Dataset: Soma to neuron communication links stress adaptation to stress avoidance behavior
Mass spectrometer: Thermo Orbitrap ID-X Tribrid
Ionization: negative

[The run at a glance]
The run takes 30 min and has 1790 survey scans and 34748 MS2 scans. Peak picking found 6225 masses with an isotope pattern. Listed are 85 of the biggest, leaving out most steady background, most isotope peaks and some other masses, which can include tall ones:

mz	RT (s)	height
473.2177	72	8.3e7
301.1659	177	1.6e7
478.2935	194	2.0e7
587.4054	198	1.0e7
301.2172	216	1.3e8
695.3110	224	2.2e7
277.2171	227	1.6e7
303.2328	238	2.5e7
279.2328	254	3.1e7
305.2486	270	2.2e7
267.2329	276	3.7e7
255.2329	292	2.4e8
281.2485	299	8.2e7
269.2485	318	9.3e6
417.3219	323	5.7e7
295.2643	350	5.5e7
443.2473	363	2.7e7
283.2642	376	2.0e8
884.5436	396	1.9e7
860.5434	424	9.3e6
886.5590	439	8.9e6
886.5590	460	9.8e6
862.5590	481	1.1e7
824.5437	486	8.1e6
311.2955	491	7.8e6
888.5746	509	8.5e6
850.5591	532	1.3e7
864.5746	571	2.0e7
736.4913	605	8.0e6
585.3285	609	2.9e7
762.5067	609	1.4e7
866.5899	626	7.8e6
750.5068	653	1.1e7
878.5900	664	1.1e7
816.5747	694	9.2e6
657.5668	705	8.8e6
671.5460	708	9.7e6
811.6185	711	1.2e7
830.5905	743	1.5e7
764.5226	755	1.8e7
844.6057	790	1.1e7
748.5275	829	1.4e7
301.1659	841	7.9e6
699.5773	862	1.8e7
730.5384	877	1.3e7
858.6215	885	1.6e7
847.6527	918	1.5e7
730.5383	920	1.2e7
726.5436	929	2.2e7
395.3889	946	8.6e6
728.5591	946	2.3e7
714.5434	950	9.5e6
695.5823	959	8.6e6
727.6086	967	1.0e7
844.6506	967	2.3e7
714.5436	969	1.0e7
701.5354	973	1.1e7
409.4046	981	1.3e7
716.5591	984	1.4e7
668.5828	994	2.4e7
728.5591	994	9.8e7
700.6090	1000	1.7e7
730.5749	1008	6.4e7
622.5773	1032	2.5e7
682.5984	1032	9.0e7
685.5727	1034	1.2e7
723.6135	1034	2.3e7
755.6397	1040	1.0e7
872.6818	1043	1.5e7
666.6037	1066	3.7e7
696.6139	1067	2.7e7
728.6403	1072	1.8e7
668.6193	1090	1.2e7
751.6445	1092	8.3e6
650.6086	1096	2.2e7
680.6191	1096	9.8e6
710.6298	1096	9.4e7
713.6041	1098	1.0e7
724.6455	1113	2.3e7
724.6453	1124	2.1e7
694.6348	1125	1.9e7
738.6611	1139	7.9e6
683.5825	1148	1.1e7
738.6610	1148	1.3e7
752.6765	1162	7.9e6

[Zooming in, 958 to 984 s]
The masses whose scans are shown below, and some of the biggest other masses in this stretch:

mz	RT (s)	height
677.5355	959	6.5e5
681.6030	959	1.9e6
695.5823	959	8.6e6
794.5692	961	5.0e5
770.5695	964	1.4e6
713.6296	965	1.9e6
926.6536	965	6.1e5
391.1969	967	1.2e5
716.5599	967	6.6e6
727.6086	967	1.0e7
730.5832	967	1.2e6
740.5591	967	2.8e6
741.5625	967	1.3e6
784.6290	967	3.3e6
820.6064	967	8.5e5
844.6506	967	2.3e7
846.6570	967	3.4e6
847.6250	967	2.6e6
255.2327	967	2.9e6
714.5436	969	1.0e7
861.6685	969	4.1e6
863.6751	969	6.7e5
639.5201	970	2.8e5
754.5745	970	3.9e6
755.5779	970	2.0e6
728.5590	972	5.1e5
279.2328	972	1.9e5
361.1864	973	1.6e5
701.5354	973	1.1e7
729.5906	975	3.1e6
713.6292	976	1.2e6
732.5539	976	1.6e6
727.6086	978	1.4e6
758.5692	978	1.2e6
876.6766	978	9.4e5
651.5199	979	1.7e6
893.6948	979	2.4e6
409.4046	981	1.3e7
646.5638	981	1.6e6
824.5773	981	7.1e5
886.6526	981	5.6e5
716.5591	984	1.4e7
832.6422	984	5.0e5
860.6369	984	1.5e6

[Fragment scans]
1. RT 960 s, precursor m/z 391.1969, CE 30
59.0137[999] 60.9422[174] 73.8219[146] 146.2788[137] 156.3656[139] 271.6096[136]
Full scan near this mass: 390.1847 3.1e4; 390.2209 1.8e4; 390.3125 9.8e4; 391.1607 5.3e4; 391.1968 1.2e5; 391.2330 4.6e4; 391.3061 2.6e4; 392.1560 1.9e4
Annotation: The ion is C18H31O9-. A better scan would help confirm this. The spectrum may be mixed.
Peak formulas, by exact mass: 59.0137 = C2H3O2-

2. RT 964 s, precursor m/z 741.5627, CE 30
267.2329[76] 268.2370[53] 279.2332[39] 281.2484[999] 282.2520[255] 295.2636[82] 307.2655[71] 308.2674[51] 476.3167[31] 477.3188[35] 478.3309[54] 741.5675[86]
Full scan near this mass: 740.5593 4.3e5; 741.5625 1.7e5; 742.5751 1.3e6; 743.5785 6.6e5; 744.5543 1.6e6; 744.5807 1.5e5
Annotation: Tentative composition C42H79NO7P-. The selected precursor is its M+1 isotope peak.

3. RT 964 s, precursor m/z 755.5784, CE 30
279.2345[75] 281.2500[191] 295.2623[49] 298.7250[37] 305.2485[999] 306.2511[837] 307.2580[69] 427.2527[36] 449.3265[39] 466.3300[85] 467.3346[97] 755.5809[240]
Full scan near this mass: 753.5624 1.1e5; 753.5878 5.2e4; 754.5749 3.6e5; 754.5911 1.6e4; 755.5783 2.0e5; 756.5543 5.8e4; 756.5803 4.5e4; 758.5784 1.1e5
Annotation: The ion is C43H81NO7P-. The selected precursor is its M+1 isotope peak.

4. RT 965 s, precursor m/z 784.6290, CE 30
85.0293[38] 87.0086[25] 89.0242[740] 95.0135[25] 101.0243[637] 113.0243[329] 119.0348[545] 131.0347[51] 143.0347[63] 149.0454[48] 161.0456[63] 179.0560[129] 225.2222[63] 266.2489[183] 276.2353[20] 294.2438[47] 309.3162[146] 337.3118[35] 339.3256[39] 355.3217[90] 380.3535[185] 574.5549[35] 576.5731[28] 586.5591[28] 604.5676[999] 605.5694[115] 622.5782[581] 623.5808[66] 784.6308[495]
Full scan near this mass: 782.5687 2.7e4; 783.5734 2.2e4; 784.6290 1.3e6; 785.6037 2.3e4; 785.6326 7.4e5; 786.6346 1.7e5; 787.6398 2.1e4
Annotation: Lipid HexCer 39:1;O3 (C45H87NO9, [M-H]-); chains and positions are not fixed.
Peak formulas, by exact mass: 89.0242 = C3H5O3-; 101.0243 = C4H5O3-; 113.0243 = C5H5O3-; 119.0348 = C4H7O4-; 131.0347 = C5H7O4-; 143.0347 = C6H7O4-; 149.0454 = C5H9O5-; 161.0456 = C6H9O5-; 179.0560 = C6H11O6-; 225.2222 = C15H29O-; 266.2489 = C17H32NO-; 294.2438 = C18H32NO2-; 309.3162 = C21H41O-; 355.3217 = C22H43O3-; 380.3535 = C24H46NO2-; 604.5676 = C39H74NO3-; 622.5782 = C39H76NO4-; 784.6308 = C45H86NO9- precursor

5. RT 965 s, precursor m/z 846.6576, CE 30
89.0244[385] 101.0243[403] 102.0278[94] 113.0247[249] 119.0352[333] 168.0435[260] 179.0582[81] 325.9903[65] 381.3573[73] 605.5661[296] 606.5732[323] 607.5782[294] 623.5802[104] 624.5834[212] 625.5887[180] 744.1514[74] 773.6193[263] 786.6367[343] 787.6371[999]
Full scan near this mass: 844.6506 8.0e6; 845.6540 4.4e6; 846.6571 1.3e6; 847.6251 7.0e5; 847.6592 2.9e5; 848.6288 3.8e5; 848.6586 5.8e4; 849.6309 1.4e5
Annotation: Tentative composition C47H90NO11-. The selected precursor is its M+2 isotope peak.

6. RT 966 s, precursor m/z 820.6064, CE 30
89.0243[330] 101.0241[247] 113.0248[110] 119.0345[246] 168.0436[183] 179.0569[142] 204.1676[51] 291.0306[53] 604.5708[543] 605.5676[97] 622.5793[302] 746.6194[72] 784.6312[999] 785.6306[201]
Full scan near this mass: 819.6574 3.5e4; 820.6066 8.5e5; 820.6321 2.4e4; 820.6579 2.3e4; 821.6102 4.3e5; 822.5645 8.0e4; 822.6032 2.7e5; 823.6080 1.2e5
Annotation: Appears at about the same time as scan 4, and the two masses fit one molecule, C45H87NO9, as [M-H]- there and [M+Cl]- here. Likely the lipid HexCer 39:1;O3 (C45H87NO9, [M+Cl]-).
Peak formulas, by exact mass: 89.0243 = C3H5O3-; 101.0241 = C4H5O3-; 113.0248 = C5H5O3-; 119.0345 = C4H7O4-; 168.0436 = C5H11ClNO3-; 179.0569 = C6H11O6-; 605.5676 = C43H73O-; 622.5793 = C39H76NO4-; 784.6312 = C45H86NO9- (loss of HCl)

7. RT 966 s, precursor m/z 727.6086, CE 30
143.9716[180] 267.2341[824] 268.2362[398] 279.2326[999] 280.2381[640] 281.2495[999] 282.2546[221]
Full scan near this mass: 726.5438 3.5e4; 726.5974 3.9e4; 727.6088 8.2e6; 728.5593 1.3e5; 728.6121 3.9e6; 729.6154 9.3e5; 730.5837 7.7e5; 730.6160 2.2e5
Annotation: Tentative composition C43H83O8-. Another ion of the same compound would help confirm this.

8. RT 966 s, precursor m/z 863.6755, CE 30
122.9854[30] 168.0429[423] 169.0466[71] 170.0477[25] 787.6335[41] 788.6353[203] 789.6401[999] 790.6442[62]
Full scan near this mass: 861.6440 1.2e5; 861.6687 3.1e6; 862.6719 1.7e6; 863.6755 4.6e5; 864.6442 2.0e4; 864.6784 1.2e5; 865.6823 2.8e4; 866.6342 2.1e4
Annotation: Tentative composition C47H94N2O9P-. The selected precursor is its M+2 isotope peak.

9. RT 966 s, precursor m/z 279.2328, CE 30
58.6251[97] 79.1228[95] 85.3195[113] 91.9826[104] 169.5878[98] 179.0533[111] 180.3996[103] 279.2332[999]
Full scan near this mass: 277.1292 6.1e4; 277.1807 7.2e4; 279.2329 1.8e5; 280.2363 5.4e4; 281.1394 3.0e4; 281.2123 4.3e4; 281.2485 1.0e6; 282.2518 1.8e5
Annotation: The ion is C18H31O2-. Possibly formed in the source.

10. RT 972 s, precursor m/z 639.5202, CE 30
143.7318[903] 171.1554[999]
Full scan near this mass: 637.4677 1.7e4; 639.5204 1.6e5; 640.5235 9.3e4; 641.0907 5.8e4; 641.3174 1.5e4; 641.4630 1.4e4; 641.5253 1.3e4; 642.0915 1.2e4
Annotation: Tentative composition C38H71O7-. A better scan would help confirm this. Some main peaks are unassigned, so the spectrum may be mixed.

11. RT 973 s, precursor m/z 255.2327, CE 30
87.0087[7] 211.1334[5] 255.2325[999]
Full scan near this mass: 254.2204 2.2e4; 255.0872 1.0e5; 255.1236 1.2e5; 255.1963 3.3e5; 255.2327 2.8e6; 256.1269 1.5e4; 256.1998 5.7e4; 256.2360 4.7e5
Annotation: Tentative composition C16H31O2-. A better scan would help confirm this.

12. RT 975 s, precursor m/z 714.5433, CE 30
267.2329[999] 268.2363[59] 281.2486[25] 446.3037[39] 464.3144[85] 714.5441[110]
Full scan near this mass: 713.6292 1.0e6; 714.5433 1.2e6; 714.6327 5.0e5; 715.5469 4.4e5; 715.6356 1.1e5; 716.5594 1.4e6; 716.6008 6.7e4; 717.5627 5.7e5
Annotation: Likely formula C40H78NO7P ([M-H]-, ion C40H77NO7P-).
Peak formulas, by exact mass: 267.2329 = C17H31O2-; 464.3144 = C23H47NO6P-; 714.5441 = C40H77NO7P- precursor

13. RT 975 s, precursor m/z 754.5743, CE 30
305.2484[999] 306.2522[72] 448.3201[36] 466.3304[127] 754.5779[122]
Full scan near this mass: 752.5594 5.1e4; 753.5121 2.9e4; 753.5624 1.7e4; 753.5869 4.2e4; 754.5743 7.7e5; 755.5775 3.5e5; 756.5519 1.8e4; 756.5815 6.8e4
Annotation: Likely formula C43H82NO7P ([M-H]-, ion C43H81NO7P-).
Peak formulas, by exact mass: 305.2484 = C20H33O2-; 466.3304 = C23H49NO6P-; 754.5779 = C43H81NO7P- precursor

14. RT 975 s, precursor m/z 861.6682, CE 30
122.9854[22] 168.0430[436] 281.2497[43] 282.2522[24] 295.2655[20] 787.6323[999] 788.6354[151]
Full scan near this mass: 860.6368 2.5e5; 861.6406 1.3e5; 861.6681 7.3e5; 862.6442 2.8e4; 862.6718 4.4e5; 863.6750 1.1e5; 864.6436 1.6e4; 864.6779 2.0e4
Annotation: Lipid SM 40:1;O3 (C45H91N2O7P, [M+CH3COO]-); chains and positions are not fixed.
Peak formulas, by exact mass: 168.0430 = C4H11NO4P-; 787.6323 = C44H88N2O7P- (loss of C3H6O2)

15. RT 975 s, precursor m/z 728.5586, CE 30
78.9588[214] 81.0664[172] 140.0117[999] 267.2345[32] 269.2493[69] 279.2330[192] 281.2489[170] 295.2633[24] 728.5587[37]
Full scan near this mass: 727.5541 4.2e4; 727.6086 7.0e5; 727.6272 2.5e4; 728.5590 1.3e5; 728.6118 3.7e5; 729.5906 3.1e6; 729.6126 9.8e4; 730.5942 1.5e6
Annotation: A weak lead: PE O-36:2, C41H80NO7P, [M-H]-. The spectrum may be mixed.
Peak formulas, by exact mass: 78.9588 = O3P-; 140.0117 = C2H7NO4P-; 269.2493 = C17H33O2-; 279.2330 = C18H31O2-; 281.2489 = C18H33O2-; 728.5587 = C41H79NO7P- precursor

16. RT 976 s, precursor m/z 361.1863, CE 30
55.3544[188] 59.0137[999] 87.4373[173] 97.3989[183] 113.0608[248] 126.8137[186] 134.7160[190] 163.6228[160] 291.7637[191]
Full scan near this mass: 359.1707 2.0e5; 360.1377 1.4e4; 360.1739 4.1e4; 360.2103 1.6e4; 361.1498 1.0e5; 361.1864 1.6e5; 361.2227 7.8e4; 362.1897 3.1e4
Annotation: The ion is C17H29O8-. Some main peaks are unassigned, so the spectrum may be mixed. The spectrum may be mixed.

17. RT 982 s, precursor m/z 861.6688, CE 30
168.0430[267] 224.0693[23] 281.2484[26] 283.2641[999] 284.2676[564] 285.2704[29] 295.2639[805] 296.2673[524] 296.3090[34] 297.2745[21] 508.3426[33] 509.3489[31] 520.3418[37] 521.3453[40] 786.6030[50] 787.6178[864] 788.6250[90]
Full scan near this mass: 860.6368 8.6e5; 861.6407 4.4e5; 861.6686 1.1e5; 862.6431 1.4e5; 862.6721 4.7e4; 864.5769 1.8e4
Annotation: Likely formula C45H91N2O7P ([M+CH3COO]-, ion C47H94N2O9P-). A better scan would help confirm this. The spectrum may be mixed.
Peak formulas, by exact mass: 168.0430 = C4H11NO4P-; 283.2641 = C18H35O2-; 295.2639 = C19H35O2-; 786.6030 = C44H85NO8P- (loss of C3H9NO)

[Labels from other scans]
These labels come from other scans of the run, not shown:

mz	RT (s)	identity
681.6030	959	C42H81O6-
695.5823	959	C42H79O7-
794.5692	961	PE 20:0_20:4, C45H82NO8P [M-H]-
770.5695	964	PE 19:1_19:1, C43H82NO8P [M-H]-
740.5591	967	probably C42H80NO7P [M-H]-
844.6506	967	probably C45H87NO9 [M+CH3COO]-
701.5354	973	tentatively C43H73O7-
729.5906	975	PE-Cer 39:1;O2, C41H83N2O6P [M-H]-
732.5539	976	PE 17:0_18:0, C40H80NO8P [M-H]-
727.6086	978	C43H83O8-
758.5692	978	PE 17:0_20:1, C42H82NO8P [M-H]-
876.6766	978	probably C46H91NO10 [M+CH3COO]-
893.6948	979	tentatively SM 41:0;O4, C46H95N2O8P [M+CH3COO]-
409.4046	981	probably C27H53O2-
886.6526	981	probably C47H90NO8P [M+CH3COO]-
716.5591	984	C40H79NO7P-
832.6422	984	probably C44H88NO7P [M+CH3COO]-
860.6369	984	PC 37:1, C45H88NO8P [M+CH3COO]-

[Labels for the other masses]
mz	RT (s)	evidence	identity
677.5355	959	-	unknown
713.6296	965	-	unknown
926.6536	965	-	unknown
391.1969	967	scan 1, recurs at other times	probably C18H31O9- (the spectrum may be mixed) (perhaps background, or a peak's tail)
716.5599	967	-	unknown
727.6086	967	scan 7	tentatively C43H83O8-
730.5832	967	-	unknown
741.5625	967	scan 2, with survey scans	probably an isotope peak of 740.5591
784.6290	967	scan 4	HexCer 39:1;O3, C45H87NO9 [M-H]-
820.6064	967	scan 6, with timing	probably [M+Cl]- of the molecule that gives 784.6290 (HexCer 39:1;O3)
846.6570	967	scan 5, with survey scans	probably an isotope peak of 844.6506
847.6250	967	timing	probably [M+NO3]- of the molecule that gives 784.6290 (HexCer 39:1;O3)
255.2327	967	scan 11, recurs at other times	tentatively C16H31O2- (perhaps background, or a peak's tail)
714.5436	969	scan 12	probably C40H78NO7P [M-H]-
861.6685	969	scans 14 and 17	SM 40:1;O3, C45H91N2O7P [M+CH3COO]-
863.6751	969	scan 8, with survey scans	probably an isotope peak of 861.6685
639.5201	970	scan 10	tentatively C38H71O7- (the spectrum may be mixed)
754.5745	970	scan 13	probably C43H82NO7P [M-H]-
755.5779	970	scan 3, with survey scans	probably an isotope peak of 754.5745
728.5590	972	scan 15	tentatively PE O-36:2, C41H80NO7P [M-H]- (the spectrum may be mixed)
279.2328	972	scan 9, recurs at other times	probably C18H31O2- (perhaps background, or a peak's tail)
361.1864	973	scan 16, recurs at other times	probably C17H29O8- (the spectrum may be mixed) (perhaps background, or a peak's tail)
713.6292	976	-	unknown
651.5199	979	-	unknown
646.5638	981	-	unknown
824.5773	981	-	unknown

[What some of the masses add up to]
- At 967 s, 3 masses probably come from one molecule, HexCer 39:1;O3 (C45H87NO9): 784.6290 [M-H]-, 820.6064 [M+Cl]- and 847.6250 [M+NO3]-.